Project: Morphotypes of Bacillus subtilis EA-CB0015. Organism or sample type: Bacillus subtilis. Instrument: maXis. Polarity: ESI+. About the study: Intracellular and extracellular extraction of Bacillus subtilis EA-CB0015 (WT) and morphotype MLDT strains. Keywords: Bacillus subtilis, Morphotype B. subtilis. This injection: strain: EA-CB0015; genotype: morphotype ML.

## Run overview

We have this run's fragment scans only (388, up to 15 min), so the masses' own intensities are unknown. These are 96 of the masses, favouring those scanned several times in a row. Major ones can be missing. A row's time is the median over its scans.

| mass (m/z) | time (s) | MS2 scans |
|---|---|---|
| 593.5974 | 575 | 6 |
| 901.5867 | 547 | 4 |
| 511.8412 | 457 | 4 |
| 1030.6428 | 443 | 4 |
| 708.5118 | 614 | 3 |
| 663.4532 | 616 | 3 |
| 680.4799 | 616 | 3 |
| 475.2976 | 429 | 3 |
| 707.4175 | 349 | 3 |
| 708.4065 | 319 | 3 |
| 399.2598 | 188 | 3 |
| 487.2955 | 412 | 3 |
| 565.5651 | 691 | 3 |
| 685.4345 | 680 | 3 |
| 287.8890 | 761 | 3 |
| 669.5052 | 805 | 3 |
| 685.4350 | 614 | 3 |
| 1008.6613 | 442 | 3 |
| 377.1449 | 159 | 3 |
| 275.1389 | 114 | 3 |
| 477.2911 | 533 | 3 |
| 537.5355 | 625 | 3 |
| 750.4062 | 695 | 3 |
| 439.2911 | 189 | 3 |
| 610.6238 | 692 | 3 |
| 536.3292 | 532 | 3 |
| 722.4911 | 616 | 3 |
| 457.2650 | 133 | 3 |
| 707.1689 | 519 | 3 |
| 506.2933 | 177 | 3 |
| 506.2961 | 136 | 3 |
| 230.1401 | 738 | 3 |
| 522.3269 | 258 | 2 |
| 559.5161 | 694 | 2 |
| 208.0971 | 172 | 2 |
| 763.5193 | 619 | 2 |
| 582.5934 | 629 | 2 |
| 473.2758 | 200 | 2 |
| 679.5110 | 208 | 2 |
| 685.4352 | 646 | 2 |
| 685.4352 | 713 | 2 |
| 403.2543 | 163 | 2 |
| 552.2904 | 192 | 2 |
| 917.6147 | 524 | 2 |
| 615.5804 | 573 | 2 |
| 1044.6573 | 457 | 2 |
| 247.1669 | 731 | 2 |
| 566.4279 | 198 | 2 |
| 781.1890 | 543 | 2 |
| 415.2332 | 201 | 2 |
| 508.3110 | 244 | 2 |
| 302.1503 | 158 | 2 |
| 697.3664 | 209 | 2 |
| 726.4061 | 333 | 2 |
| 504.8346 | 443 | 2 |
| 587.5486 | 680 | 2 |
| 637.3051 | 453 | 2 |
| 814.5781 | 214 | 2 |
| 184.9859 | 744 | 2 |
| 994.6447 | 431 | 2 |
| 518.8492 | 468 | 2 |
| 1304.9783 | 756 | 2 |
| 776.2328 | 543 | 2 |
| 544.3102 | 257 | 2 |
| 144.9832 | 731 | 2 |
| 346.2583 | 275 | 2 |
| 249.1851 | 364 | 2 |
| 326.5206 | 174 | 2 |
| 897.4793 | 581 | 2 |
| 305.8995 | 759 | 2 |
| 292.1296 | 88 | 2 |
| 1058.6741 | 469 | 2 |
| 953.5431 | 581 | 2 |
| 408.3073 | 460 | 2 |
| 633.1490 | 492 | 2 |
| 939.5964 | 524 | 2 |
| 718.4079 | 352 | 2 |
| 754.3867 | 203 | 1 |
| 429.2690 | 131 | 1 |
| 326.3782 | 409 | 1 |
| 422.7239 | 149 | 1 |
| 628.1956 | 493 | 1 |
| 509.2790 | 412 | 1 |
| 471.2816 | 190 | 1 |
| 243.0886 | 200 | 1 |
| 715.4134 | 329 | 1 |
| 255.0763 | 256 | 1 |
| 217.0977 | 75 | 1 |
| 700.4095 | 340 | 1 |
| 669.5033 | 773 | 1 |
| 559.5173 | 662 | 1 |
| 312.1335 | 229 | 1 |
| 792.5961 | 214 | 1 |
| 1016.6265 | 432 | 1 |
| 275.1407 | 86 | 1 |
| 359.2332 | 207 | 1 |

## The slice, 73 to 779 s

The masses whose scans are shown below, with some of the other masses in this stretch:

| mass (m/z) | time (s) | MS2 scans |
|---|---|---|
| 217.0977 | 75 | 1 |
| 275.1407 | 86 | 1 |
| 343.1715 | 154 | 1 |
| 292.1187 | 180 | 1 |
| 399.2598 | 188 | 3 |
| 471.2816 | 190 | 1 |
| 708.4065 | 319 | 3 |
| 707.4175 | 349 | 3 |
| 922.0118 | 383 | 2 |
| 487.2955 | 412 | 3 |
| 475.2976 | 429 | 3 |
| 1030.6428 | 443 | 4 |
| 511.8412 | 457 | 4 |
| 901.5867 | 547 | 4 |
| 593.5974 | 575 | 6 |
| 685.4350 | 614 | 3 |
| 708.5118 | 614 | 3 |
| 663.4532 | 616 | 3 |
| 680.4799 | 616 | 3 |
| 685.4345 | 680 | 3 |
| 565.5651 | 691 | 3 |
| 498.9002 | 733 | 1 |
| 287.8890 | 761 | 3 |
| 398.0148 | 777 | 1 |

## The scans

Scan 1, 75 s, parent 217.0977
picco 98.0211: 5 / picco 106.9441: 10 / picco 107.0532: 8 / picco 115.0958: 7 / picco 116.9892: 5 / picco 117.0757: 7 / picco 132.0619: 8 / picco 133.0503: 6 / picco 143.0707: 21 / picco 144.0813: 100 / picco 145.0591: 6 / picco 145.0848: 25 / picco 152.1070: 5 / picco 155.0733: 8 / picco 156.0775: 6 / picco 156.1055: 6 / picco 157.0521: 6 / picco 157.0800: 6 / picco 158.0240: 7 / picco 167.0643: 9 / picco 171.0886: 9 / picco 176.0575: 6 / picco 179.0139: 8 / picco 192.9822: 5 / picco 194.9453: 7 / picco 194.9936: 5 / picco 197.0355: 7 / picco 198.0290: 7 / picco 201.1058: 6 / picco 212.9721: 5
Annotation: Ion C12H13N2O2+, likely [M+H]+ of C12H12N2O2; structure open.
Annotated peaks: m/z 144.0813 C10H10N+ (C2H3NO2 lost)

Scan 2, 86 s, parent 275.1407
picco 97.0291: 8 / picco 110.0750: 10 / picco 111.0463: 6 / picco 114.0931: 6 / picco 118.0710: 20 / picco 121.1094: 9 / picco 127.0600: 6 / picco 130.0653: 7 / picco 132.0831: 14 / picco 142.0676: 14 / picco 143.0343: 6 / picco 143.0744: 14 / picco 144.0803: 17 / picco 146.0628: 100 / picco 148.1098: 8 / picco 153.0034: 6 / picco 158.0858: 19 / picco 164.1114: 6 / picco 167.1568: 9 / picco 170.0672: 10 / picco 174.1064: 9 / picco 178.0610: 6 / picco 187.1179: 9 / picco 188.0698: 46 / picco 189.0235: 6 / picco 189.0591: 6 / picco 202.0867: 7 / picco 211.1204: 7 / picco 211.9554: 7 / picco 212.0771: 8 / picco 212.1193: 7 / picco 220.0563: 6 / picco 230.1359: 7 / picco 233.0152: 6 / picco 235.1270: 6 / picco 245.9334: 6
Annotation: Best ion formula, uncertain: C15H19N2O3+. Some main peaks are unassigned, so the spectrum may be mixed.

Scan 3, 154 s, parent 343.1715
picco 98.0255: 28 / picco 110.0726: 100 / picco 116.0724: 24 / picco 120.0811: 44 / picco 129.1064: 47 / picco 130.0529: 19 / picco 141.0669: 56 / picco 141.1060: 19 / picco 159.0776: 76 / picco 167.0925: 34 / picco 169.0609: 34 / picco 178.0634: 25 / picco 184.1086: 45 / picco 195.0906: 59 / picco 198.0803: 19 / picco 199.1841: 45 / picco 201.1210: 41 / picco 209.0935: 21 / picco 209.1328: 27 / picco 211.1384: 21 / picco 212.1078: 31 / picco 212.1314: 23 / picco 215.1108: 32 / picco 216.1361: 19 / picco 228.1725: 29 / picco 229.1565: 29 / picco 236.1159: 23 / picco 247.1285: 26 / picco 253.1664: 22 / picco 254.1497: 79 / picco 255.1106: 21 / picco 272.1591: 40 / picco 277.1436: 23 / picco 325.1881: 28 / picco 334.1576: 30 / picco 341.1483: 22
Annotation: Small ions: 120.0811 C8H10N+, 116.0724 C5H10NO2+. Possible markers: 120.0811 (phenylalanine immonium).

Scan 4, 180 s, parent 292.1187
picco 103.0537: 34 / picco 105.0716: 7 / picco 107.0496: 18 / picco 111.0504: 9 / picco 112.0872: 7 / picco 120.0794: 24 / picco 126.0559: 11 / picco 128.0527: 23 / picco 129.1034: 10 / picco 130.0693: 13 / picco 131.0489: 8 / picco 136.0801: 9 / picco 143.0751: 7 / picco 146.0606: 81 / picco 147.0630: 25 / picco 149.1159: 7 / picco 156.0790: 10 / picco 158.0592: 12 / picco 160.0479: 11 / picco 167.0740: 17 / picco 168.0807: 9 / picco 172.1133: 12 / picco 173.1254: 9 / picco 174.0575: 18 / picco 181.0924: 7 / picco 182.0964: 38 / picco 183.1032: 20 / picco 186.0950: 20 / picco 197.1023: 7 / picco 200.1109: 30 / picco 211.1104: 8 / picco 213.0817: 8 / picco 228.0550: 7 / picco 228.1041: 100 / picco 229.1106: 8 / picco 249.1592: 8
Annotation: Best ion formula, uncertain: C15H18NO5+.
Annotated peaks: m/z 228.1041 C14H14NO2+ (CH2O2 + H2O lost); m/z 183.1032 C10H15O3+; m/z 182.0964 C13H12N+; m/z 172.1133 C12H14N+; m/z 168.0807 C12H10N+; m/z 158.0592 C10H8NO+; m/z 146.0606 C9H8NO+; m/z 131.0489 C9H7O+; m/z 126.0559 C6H8NO2+; m/z 107.0496 C7H7O+; m/z 105.0716 C8H9+; m/z 103.0537 C8H7+

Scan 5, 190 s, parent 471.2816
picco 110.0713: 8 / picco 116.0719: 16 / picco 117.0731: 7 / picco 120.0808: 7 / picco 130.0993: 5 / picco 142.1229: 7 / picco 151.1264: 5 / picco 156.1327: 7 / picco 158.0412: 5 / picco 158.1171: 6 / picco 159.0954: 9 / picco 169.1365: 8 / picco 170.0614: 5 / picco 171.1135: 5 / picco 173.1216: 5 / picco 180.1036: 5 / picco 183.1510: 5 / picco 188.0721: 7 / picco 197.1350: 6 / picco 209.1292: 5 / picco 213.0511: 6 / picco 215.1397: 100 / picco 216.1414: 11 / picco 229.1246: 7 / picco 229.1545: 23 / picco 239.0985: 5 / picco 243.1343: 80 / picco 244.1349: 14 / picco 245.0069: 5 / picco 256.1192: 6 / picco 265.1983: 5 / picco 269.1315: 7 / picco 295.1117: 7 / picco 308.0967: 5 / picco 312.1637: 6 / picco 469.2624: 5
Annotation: Best ion formula, uncertain: C22H39N4O7+.
Annotated peaks: m/z 265.1983 C20H25+; m/z 256.1192 C12H18NO5+; m/z 243.1343 C11H19N2O4+; m/z 239.0985 C6H15N4O6+; m/z 229.1545 C11H21N2O3+; m/z 229.1246 C15H17O2+; m/z 215.1397 C10H19N2O3+; m/z 213.0511 C8H9N2O5+; m/z 209.1292 C11H17N2O2+; m/z 188.0721 C11H10NO2+; m/z 183.1510 C10H19N2O+; m/z 180.1036 C10H14NO2+; m/z 171.1135 C8H15N2O2+; m/z 170.0614 C11H8NO+; m/z 158.1171 C8H16NO2+; m/z 142.1229 C8H16NO+; m/z 120.0808 C8H10N+; m/z 116.0719 C5H10NO2+; m/z 110.0713 C5H8N3+

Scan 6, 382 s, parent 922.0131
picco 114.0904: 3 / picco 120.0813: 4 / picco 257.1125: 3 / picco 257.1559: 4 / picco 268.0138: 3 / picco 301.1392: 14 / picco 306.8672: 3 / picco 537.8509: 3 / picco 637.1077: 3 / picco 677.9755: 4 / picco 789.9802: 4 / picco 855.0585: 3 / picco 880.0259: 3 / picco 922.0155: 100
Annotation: Neutral losses: C5H8O4 to 789.9802. Small ions: 120.0813 C8H10N+. Possible markers: 120.0813 (phenylalanine immonium).

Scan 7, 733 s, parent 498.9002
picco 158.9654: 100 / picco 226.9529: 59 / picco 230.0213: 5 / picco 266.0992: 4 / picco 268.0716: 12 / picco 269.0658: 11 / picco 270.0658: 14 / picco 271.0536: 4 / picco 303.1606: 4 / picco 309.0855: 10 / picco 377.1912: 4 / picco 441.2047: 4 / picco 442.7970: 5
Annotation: Reads as salt cluster ion.

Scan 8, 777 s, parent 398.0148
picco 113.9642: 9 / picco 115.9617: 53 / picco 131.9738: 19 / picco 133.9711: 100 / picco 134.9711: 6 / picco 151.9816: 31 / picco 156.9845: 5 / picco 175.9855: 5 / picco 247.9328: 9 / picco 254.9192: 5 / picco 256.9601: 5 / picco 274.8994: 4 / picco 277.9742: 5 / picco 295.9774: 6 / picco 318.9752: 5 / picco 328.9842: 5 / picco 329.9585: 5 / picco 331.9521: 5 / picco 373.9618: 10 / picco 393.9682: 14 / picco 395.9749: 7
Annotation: Reads as inorganic or metal-containing ion.

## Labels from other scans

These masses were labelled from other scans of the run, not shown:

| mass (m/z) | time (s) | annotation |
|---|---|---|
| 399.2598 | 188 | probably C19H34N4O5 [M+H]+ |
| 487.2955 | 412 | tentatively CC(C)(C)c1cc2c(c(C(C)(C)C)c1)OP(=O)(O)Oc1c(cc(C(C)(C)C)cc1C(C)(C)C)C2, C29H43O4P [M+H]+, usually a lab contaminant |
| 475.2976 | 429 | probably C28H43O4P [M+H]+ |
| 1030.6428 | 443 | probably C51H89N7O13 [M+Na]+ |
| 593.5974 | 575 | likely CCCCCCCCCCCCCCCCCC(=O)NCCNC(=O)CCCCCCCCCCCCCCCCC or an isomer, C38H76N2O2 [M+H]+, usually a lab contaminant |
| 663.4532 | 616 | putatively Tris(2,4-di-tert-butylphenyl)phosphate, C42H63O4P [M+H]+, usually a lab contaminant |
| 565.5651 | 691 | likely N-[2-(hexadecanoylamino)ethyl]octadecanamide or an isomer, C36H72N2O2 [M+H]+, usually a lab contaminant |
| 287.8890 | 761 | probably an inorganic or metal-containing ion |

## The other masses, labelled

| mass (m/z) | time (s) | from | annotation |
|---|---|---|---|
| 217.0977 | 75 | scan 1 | probably C12H12N2O2 [M+H]+ |
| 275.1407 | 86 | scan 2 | tentatively C15H19N2O3+ (the spectrum may be mixed) |
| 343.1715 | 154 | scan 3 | unlabelled |
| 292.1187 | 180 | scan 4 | tentatively C15H18NO5+ |
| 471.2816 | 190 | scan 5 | tentatively C22H39N4O7+ |
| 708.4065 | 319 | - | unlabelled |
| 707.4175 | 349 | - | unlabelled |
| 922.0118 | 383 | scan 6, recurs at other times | unlabelled (perhaps background, or a peak's tail) |
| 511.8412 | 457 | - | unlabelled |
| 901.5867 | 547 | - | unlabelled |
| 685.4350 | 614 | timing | probably [M+Na]+ of the molecule that gives 663.4532 (putatively Tris(2,4-di-tert-butylphenyl)phosphate), usually a lab contaminant |
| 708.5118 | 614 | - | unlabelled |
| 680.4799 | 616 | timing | probably [M+NH4]+ of the molecule that gives 663.4532 (putatively Tris(2,4-di-tert-butylphenyl)phosphate), usually a lab contaminant |
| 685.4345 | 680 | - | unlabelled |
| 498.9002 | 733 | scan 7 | probably a salt cluster ion |
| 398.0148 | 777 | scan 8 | probably an inorganic or metal-containing ion |

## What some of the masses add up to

- At 616 s, 3 masses probably come from one molecule, putatively Tris(2,4-di-tert-butylphenyl)phosphate (C42H63O4P), usually a lab contaminant: 663.4532 [M+H]+, 685.4350 [M+Na]+ and 680.4799 [M+NH4]+.